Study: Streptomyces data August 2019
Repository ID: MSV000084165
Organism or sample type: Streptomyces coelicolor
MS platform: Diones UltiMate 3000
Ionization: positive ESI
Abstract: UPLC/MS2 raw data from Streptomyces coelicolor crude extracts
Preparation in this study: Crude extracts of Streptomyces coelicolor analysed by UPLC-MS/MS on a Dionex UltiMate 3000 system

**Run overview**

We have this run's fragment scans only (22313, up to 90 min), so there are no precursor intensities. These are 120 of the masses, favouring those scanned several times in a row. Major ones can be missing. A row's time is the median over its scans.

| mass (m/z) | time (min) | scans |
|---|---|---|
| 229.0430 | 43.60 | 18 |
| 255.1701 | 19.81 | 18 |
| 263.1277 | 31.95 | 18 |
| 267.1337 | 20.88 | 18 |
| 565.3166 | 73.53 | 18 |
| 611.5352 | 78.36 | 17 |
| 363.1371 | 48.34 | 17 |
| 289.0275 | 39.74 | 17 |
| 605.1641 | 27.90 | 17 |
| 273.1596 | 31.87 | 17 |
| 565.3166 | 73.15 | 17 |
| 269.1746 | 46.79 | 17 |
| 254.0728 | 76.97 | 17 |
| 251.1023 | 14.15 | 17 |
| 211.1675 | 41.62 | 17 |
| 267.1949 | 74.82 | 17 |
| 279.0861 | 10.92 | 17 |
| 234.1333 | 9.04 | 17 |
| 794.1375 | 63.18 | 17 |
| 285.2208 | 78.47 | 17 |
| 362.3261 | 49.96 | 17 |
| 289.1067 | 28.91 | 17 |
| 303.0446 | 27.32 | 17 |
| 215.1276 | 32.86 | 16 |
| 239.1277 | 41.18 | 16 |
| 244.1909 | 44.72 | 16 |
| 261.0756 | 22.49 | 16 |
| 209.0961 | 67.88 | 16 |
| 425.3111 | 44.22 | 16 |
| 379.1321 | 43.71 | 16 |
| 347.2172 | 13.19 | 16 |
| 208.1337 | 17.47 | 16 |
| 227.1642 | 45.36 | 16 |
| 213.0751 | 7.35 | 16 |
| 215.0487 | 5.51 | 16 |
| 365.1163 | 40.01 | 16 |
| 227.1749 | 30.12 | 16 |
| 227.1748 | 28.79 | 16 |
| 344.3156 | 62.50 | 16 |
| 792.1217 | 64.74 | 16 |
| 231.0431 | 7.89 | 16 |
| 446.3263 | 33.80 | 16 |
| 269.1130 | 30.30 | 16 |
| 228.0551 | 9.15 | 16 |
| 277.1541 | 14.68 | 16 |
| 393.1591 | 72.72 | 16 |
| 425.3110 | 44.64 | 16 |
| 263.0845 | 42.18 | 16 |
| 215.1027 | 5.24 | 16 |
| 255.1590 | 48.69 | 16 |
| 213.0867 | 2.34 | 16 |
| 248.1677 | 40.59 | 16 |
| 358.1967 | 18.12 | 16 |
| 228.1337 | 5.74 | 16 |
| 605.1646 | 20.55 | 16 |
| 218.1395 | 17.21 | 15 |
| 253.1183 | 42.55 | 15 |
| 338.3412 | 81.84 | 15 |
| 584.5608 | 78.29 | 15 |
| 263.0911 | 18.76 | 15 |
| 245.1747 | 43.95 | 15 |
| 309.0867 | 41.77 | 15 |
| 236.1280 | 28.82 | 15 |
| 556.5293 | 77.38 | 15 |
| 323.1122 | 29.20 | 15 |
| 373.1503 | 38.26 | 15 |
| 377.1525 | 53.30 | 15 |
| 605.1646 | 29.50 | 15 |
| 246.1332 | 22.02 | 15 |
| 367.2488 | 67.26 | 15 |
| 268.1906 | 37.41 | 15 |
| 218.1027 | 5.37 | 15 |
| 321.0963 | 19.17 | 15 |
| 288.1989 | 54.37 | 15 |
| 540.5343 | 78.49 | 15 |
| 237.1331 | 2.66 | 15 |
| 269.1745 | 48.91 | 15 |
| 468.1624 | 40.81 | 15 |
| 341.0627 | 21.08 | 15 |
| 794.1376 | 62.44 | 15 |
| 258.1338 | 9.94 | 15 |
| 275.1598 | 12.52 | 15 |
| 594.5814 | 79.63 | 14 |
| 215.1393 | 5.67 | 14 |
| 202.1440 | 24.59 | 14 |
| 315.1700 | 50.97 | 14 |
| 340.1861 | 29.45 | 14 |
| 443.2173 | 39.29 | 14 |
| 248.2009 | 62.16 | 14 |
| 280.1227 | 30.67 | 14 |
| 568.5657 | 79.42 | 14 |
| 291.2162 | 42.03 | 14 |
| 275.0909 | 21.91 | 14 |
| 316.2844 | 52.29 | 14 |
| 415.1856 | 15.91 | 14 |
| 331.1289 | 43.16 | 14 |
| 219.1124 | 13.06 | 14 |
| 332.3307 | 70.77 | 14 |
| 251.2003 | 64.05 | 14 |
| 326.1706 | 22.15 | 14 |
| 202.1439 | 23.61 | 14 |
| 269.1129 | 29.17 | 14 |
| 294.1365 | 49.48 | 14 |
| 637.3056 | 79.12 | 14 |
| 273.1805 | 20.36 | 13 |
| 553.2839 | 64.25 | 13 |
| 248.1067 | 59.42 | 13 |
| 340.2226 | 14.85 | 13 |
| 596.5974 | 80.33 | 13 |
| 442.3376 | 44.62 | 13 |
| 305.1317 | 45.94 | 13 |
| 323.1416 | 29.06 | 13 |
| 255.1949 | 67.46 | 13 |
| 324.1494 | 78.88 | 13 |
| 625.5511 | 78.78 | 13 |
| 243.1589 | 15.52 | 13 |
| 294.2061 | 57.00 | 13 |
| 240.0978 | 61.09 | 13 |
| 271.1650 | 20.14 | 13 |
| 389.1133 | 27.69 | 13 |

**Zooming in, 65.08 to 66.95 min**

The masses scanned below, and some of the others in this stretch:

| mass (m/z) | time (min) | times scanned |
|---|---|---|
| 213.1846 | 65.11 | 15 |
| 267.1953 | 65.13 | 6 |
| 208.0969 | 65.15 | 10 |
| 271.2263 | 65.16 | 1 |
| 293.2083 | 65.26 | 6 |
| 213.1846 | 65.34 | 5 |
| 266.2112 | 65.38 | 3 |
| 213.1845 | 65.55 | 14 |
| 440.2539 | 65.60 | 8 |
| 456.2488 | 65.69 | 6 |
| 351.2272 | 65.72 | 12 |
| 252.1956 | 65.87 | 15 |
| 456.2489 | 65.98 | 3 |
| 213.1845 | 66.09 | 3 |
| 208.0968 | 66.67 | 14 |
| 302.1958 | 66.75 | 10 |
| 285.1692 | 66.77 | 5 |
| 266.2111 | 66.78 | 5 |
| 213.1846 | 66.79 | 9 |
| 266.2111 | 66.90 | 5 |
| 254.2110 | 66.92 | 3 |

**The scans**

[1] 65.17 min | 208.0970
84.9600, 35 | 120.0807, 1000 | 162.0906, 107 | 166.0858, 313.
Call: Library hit: N-acetylphenylalanine; C11H13NO3; [M+H]+; CC(=O)NC(Cc1ccccc1)C(=O)O.
Peaks: 120.0807 = C8H10N+ phenylalanine immonium; 162.0906 = C10H12NO+; 166.0858 = C9H12NO2+

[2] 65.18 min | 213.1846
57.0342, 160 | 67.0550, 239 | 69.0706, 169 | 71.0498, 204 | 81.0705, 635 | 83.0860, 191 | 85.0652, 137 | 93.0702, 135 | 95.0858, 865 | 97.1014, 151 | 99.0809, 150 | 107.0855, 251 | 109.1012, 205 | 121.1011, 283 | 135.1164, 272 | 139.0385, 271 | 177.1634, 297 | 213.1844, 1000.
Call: Ion C13H25O2+, likely [M+H]+ of C13H24O2; structure open.
Peaks: 57.0342 = C3H5O+; 67.0550 = C5H7+; 69.0706 = C5H9+; 71.0498 = C4H7O+; 81.0705 = C6H9+; 83.0860 = C6H11+; 85.0652 = C5H9O+; 93.0702 = C7H9+; 95.0858 = C7H11+; 97.1014 = C7H13+; 99.0809 = C6H11O+; 107.0855 = C8H11+; 109.1012 = C8H13+; 135.1164 = C10H15+; 177.1634 = C13H21+; 213.1844 = C13H25O2+ precursor

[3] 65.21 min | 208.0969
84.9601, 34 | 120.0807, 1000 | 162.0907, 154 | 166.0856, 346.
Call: [M+H]+, C11H13NO3, CC(=O)NC(Cc1ccccc1)C(=O)O, N-acetylphenylalanine [level 2].
Peaks: 120.0807 = C8H10N+ phenylalanine immonium; 162.0907 = C10H12NO+; 166.0856 = C9H12NO2+

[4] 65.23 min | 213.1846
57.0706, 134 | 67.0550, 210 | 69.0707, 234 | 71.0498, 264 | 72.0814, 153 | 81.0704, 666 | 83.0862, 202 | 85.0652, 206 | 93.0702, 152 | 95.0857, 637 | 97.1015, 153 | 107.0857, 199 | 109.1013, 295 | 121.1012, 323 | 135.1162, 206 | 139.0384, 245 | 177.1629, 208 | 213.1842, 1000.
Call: Ion C13H25O2+, likely [M+H]+ of C13H24O2; structure open.
Peaks: 57.0706 = C4H9+; 67.0550 = C5H7+; 69.0707 = C5H9+; 71.0498 = C4H7O+; 81.0704 = C6H9+; 83.0862 = C6H11+; 85.0652 = C5H9O+; 93.0702 = C7H9+; 95.0857 = C7H11+; 97.1015 = C7H13+; 107.0857 = C8H11+; 109.1013 = C8H13+; 135.1162 = C10H15+; 177.1629 = C13H21+; 213.1842 = C13H25O2+ precursor

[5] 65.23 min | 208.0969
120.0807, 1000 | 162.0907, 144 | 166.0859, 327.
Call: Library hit: N-acetylphenylalanine; C11H13NO3; [M+H]+; CC(=O)NC(Cc1ccccc1)C(=O)O.
Peaks: 120.0807 = C8H10N+ phenylalanine immonium; 162.0907 = C10H12NO+; 166.0859 = C9H12NO2+

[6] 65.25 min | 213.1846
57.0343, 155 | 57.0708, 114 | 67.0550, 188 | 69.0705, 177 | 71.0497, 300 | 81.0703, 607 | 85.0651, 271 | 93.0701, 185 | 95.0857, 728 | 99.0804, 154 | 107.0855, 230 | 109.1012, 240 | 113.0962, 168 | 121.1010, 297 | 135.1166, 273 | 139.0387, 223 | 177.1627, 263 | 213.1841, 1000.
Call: Ion C13H25O2+, likely [M+H]+ of C13H24O2; structure open.
Peaks: 57.0343 = C3H5O+; 67.0550 = C5H7+; 69.0705 = C5H9+; 71.0497 = C4H7O+; 81.0703 = C6H9+; 85.0651 = C5H9O+; 93.0701 = C7H9+; 95.0857 = C7H11+; 99.0804 = C6H11O+; 107.0855 = C8H11+; 109.1012 = C8H13+; 113.0962 = C7H13O+; 135.1166 = C10H15+; 177.1627 = C13H21+; 213.1841 = C13H25O2+ precursor

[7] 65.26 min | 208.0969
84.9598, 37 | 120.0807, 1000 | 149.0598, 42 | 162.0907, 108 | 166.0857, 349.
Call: N-acetylphenylalanine, C11H13NO3, [M+H]+, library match (level 2). SMILES CC(=O)NC(Cc1ccccc1)C(=O)O.
Peaks: 120.0807 = C8H10N+ phenylalanine immonium; 149.0598 = C9H9O2+ from *C(Cc1ccccc1)C(=O)O; 162.0907 = C10H12NO+; 166.0857 = C9H12NO2+

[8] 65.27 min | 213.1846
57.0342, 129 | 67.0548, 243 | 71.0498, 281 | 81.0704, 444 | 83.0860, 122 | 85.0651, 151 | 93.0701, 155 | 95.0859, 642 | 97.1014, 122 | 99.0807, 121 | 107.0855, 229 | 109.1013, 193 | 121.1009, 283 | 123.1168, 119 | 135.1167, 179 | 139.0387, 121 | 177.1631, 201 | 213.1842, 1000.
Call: Ion C13H25O2+, likely [M+H]+ of C13H24O2; structure open.
Peaks: 57.0342 = C3H5O+; 67.0548 = C5H7+; 71.0498 = C4H7O+; 81.0704 = C6H9+; 83.0860 = C6H11+; 85.0651 = C5H9O+; 93.0701 = C7H9+; 95.0859 = C7H11+; 97.1014 = C7H13+; 99.0807 = C6H11O+; 107.0855 = C8H11+; 109.1013 = C8H13+; 123.1168 = C9H15+; 135.1167 = C10H15+; 177.1631 = C13H21+; 213.1842 = C13H25O2+ precursor

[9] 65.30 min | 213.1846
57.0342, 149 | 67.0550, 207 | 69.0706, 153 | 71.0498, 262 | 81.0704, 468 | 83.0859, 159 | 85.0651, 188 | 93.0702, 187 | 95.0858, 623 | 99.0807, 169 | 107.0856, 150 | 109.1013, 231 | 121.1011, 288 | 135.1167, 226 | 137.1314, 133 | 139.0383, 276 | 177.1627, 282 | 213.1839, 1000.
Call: Ion C13H25O2+, likely [M+H]+ of C13H24O2; structure open.
Peaks: 57.0342 = C3H5O+; 67.0550 = C5H7+; 69.0706 = C5H9+; 71.0498 = C4H7O+; 81.0704 = C6H9+; 83.0859 = C6H11+; 85.0651 = C5H9O+; 93.0702 = C7H9+; 95.0858 = C7H11+; 99.0807 = C6H11O+; 107.0856 = C8H11+; 109.1013 = C8H13+; 135.1167 = C10H15+; 137.1314 = C10H17+; 177.1627 = C13H21+; 213.1839 = C13H25O2+ precursor

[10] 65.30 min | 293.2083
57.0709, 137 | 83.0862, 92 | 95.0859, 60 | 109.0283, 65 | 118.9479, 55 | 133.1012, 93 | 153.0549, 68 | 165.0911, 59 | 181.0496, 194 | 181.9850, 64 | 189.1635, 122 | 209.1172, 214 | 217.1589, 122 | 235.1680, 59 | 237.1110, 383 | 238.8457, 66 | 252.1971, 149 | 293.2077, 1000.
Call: Composition C16H30NaO3+; not identified further. Another ion of the same compound would help confirm this.

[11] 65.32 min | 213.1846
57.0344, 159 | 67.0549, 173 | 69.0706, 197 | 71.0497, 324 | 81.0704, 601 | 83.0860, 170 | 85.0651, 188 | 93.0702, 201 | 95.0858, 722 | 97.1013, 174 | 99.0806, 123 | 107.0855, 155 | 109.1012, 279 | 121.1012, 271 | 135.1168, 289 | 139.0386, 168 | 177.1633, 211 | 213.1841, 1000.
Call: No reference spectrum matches. Formula: undetermined. Neutral losses: 2 H2O to 177.1633. Fragments with one fitting formula: 109.1012 C8H13+, 99.0806 C6H11O+, 97.1013 C7H13+, 95.0858 C7H11+, 85.0651 C5H9O+, 83.0860 C6H11+, 81.0704 C6H9+, 71.0497 C4H7O+, 69.0706 C5H9+, 67.0549 C5H7+, 57.0344 C3H5O+.

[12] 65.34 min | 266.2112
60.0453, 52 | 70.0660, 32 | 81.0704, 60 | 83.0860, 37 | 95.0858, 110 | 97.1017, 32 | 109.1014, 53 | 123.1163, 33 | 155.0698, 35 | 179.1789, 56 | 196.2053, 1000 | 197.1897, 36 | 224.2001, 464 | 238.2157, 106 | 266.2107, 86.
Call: Composition C16H28NO2+; not identified further.
Peaks: 60.0453 = C2H6NO+; 81.0704 = C6H9+; 95.0858 = C7H11+; 109.1014 = C8H13+; 179.1789 = C13H23+; 196.2053 = C13H26N+; 224.2001 = C14H26NO+; 238.2157 = C15H28NO+; 266.2107 = C16H28NO2+ precursor

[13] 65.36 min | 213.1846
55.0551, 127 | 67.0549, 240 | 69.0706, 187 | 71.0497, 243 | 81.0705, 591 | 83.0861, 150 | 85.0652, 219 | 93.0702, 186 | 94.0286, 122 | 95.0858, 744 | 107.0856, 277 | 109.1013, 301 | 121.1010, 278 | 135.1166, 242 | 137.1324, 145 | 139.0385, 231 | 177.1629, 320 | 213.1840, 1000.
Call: Ion C13H25O2+, likely [M+H]+ of C13H24O2; structure open.
Peaks: 55.0551 = C4H7+; 67.0549 = C5H7+; 69.0706 = C5H9+; 71.0497 = C4H7O+; 81.0705 = C6H9+; 83.0861 = C6H11+; 85.0652 = C5H9O+; 93.0702 = C7H9+; 95.0858 = C7H11+; 107.0856 = C8H11+; 109.1013 = C8H13+; 135.1166 = C10H15+; 137.1324 = C10H17+; 177.1629 = C13H21+; 213.1840 = C13H25O2+ precursor

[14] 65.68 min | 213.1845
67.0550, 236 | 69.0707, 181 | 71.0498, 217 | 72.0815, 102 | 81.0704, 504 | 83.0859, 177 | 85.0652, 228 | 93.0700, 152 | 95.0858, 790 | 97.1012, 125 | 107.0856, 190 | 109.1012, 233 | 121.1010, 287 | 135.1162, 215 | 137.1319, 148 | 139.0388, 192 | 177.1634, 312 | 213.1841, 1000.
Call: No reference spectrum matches. Formula: undetermined. Neutral losses: 2 H2O to 177.1634. Fragments with one fitting formula: 137.1319 C10H17+, 109.1012 C8H13+, 97.1012 C7H13+, 95.0858 C7H11+, 85.0652 C5H9O+, 83.0859 C6H11+, 81.0704 C6H9+, 71.0498 C4H7O+, 69.0707 C5H9+, 67.0550 C5H7+.

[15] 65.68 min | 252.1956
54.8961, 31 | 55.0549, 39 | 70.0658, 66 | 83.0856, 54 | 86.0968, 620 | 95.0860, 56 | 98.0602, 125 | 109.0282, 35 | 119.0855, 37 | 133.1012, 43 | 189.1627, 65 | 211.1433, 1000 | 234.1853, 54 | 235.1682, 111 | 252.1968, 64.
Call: Composition C15H26NO2+; not identified further. Much of the strong signal is not assigned to this ion.

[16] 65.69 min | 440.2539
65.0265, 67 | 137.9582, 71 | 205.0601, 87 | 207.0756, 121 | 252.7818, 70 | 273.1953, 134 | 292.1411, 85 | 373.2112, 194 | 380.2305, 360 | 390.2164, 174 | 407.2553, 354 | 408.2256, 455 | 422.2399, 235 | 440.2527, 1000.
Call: Ion C25H34N3O4+, likely [M+H]+ of C25H33N3O4; structure open.
Peaks: 65.0265 = C4H3N+•; 205.0601 = C10H9N2O3+; 207.0756 = C10H11N2O3+; 273.1953 = C17H25N2O+; 292.1411 = C15H20N2O4+•; 373.2112 = C21H29N2O4+; 380.2305 = C23H30N3O2+; 390.2164 = C24H28N3O2+; 408.2256 = C24H30N3O3+; 422.2399 = C25H32N3O3+; 440.2527 = C25H34N3O4+ precursor

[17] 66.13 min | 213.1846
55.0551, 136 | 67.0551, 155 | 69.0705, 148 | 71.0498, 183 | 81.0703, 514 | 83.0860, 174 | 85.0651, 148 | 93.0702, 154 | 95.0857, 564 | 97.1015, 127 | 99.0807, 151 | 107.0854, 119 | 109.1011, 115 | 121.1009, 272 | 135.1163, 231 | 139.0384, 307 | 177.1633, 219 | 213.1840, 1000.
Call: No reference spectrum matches. Formula: undetermined. Neutral losses: 2 H2O to 177.1633. Fragments with one fitting formula: 109.1011 C8H13+, 99.0807 C6H11O+, 97.1015 C7H13+, 95.0857 C7H11+, 85.0651 C5H9O+, 83.0860 C6H11+, 81.0703 C6H9+, 71.0498 C4H7O+, 69.0705 C5H9+, 55.0551 C4H7+.

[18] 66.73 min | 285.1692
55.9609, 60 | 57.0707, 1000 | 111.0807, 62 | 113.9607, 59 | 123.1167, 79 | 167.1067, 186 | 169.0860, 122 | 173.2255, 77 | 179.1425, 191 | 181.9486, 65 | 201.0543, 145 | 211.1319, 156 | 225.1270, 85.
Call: Ion C15H25O5+, likely [M+H]+ of C15H24O5; structure open.
Peaks: 57.0707 = C4H9+; 111.0807 = C7H11O+; 123.1167 = C9H15+; 167.1067 = C10H15O2+; 169.0860 = C9H13O3+; 179.1425 = C12H19O+; 211.1319 = C12H19O3+
Candidates for C15H24O5 [M+H]+, with the chance of each: Dihydroartemisinin, CC1CCC2C(C)C(O)OC3OC4(C)CCC1C32OO4, p=15%; none of these, p=85%

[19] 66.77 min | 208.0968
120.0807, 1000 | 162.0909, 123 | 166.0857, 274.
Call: C11H13NO3, seen as [M+H]+. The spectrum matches N-acetylphenylalanine, CC(=O)NC(Cc1ccccc1)C(=O)O (MSI level 2).
Peaks: 120.0807 = C8H10N+ phenylalanine immonium; 162.0909 = C10H12NO+; 166.0857 = C9H12NO2+

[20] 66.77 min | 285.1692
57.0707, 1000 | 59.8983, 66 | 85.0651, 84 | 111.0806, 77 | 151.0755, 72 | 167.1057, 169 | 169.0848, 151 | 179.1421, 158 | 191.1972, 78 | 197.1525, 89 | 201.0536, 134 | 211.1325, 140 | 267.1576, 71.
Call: Ion C15H25O5+, likely [M+H]+ of C15H24O5; structure open.
Peaks: 57.0707 = C4H9+; 85.0651 = C5H9O+; 111.0806 = C7H11O+; 151.0755 = C9H11O2+; 167.1057 = C10H15O2+; 169.0848 = C9H13O3+; 179.1421 = C12H19O+; 197.1525 = C12H21O2+; 211.1325 = C12H19O3+; 267.1576 = C15H23O4+

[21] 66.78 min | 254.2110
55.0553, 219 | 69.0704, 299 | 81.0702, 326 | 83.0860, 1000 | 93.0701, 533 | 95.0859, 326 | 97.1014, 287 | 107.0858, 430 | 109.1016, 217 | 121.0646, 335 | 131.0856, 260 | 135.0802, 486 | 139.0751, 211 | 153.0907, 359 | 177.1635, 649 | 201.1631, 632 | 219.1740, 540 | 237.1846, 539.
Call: Composition C15H28NO2+; not identified further.
Peaks: 69.0704 = C5H9+; 81.0702 = C6H9+; 83.0860 = C6H11+; 93.0701 = C7H9+; 95.0859 = C7H11+; 97.1014 = C7H13+; 107.0858 = C8H11+; 109.1016 = C8H13+; 121.0646 = C8H9O+; 131.0856 = C10H11+; 135.0802 = C9H11O+; 139.0751 = C8H11O2+; 153.0907 = C9H13O2+; 177.1635 = C13H21+; 201.1631 = C15H21+; 219.1740 = C15H23O+; 237.1846 = C15H25O2+

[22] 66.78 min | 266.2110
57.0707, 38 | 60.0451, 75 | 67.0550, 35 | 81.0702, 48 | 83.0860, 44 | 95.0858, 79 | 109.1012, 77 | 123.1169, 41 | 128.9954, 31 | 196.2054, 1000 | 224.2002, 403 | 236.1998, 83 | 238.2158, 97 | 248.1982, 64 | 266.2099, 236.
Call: Composition C16H28NO2+; not identified further.
Peaks: 60.0451 = C2H6NO+; 81.0702 = C6H9+; 83.0860 = C6H11+; 95.0858 = C7H11+; 109.1012 = C8H13+; 123.1169 = C9H15+; 196.2054 = C13H26N+; 224.2002 = C14H26NO+; 236.1998 = C15H26NO+; 238.2158 = C15H28NO+; 266.2099 = C16H28NO2+ precursor

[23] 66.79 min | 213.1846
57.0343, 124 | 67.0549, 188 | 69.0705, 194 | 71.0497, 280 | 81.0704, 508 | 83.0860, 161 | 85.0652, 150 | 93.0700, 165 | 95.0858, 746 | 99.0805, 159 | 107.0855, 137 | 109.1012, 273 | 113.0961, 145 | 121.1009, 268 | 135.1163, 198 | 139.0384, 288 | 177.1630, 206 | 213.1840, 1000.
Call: Ion C13H25O2+, likely [M+H]+ of C13H24O2; structure open.
Peaks: 57.0343 = C3H5O+; 67.0549 = C5H7+; 69.0705 = C5H9+; 71.0497 = C4H7O+; 81.0704 = C6H9+; 83.0860 = C6H11+; 85.0652 = C5H9O+; 93.0700 = C7H9+; 95.0858 = C7H11+; 99.0805 = C6H11O+; 107.0855 = C8H11+; 109.1012 = C8H13+; 113.0961 = C7H13O+; 135.1163 = C10H15+; 177.1630 = C13H21+; 213.1840 = C13H25O2+ precursor

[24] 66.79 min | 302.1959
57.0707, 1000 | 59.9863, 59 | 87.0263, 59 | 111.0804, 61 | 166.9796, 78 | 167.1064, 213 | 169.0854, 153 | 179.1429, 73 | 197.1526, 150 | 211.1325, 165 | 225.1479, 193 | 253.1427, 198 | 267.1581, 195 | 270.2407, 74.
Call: Appears at about the same time as scan 18, and together they fit one molecule, C15H24O5, as [M+H]+ there and [M+NH4]+ here. That would make the ion C15H28NO5+.
Peaks: 57.0707 = C4H9+; 111.0804 = C7H11O+; 167.1064 = C10H15O2+; 169.0854 = C9H13O3+; 179.1429 = C12H19O+; 197.1526 = C12H21O2+; 211.1325 = C12H19O3+; 225.1479 = C13H21O3+; 253.1427 = C14H21O4+; 267.1581 = C15H23O4+

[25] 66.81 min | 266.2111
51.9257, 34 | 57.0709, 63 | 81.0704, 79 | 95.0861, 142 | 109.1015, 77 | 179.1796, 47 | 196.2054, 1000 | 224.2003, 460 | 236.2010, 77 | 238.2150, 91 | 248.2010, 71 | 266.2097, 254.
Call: Composition C16H28NO2+; not identified further.
Peaks: 81.0704 = C6H9+; 95.0861 = C7H11+; 109.1015 = C8H13+; 179.1796 = C13H23+; 196.2054 = C13H26N+; 224.2003 = C14H26NO+; 236.2010 = C15H26NO+; 238.2150 = C15H28NO+; 248.2010 = C16H26NO+; 266.2097 = C16H28NO2+ precursor

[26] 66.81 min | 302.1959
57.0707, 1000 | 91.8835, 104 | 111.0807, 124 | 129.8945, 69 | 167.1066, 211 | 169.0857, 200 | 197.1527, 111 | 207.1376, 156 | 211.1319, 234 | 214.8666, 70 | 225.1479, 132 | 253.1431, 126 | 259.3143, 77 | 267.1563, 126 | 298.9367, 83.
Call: Appears at about the same time as scan 18, and together they fit one molecule, C15H24O5, as [M+H]+ there and [M+NH4]+ here. The ion is then C15H28NO5+.
Peaks: 57.0707 = C4H9+; 111.0807 = C7H11O+; 167.1066 = C10H15O2+; 169.0857 = C9H13O3+; 197.1527 = C12H21O2+; 207.1376 = C13H19O2+; 211.1319 = C12H19O3+; 225.1479 = C13H21O3+; 253.1431 = C14H21O4+

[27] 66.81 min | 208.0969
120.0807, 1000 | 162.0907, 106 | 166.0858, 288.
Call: Putatively N-acetylphenylalanine (C11H13NO3, [M+H]+): CC(=O)NC(Cc1ccccc1)C(=O)O.
Peaks: 120.0807 = C8H10N+ phenylalanine immonium; 162.0907 = C10H12NO+; 166.0858 = C9H12NO2+

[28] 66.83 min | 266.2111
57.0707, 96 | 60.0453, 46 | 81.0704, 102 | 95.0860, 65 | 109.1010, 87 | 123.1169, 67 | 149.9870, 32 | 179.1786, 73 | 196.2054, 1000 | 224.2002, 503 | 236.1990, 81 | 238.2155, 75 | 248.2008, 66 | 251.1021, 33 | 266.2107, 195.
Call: Composition C16H28NO2+; not identified further.
Peaks: 57.0707 = C4H9+; 81.0704 = C6H9+; 95.0860 = C7H11+; 109.1010 = C8H13+; 123.1169 = C9H15+; 179.1786 = C13H23+; 196.2054 = C13H26N+; 224.2002 = C14H26NO+; 236.1990 = C15H26NO+; 238.2155 = C15H28NO+; 248.2008 = C16H26NO+; 266.2107 = C16H28NO2+ precursor

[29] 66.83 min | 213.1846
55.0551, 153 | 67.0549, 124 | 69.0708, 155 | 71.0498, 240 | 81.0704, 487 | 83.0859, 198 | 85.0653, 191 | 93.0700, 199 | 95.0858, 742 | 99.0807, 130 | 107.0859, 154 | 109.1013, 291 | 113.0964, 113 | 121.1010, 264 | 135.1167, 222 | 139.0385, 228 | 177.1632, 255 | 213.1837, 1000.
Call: Ion C13H25O2+, likely [M+H]+ of C13H24O2; structure open.
Peaks: 55.0551 = C4H7+; 67.0549 = C5H7+; 71.0498 = C4H7O+; 81.0704 = C6H9+; 83.0859 = C6H11+; 85.0653 = C5H9O+; 93.0700 = C7H9+; 95.0858 = C7H11+; 99.0807 = C6H11O+; 107.0859 = C8H11+; 109.1013 = C8H13+; 113.0964 = C7H13O+; 135.1167 = C10H15+; 177.1632 = C13H21+; 213.1837 = C13H25O2+ precursor

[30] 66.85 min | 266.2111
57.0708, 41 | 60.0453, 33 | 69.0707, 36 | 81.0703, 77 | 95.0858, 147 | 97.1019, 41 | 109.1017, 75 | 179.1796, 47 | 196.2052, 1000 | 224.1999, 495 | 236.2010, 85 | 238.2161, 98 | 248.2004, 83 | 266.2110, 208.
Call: Composition C16H28NO2+; not identified further.
Peaks: 81.0703 = C6H9+; 95.0858 = C7H11+; 97.1019 = C7H13+; 109.1017 = C8H13+; 179.1796 = C13H23+; 196.2052 = C13H26N+; 224.1999 = C14H26NO+; 236.2010 = C15H26NO+; 238.2161 = C15H28NO+; 248.2004 = C16H26NO+; 266.2110 = C16H28NO2+ precursor

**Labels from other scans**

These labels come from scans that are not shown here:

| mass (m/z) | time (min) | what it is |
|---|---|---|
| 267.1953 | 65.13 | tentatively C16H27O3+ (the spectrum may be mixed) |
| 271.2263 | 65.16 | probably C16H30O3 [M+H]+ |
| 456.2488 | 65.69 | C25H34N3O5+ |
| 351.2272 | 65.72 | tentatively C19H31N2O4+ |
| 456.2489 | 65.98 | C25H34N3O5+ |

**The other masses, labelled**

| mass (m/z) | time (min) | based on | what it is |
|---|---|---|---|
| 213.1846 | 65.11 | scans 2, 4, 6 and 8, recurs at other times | probably C13H24O2 [M+H]+ (perhaps background, or a peak's tail) |
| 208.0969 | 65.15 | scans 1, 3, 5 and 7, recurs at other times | putatively N-acetylphenylalanine, C11H13NO3 [M+H]+ (perhaps background, or a peak's tail) |
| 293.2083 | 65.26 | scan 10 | probably C16H30NaO3+ |
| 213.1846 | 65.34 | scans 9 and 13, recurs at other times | probably C13H24O2 [M+H]+ (perhaps background, or a peak's tail) |
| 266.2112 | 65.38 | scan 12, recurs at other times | C16H28NO2+ (perhaps background, or a peak's tail) |
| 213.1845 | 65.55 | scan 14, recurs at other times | unassigned (perhaps background, or a peak's tail) |
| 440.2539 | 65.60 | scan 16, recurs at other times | probably C25H33N3O4 [M+H]+ (perhaps background, or a peak's tail) |
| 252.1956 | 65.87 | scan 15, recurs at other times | probably C15H26NO2+ (the spectrum may be mixed) (perhaps background, or a peak's tail) |
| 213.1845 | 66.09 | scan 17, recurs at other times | unassigned (perhaps background, or a peak's tail) |
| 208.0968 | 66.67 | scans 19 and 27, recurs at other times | putatively N-acetylphenylalanine, C11H13NO3 [M+H]+ (perhaps background, or a peak's tail) |
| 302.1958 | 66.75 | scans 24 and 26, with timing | probably [M+NH4]+ of the molecule that gives 285.1692 (C15H24O5) |
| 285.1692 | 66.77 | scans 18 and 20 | probably C15H24O5 [M+H]+ |
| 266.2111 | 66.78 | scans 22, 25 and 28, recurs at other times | C16H28NO2+ (perhaps background, or a peak's tail) |
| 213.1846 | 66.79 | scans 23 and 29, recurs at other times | probably C13H24O2 [M+H]+ (perhaps background, or a peak's tail) |
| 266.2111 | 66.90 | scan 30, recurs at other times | C16H28NO2+ (perhaps background, or a peak's tail) |
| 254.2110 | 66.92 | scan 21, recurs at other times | C15H28NO2+ (perhaps background, or a peak's tail) |

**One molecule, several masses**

- At 66.77 min, 2 masses probably come from one molecule, C15H24O5: 285.1692 [M+H]+ and 302.1958 [M+NH4]+.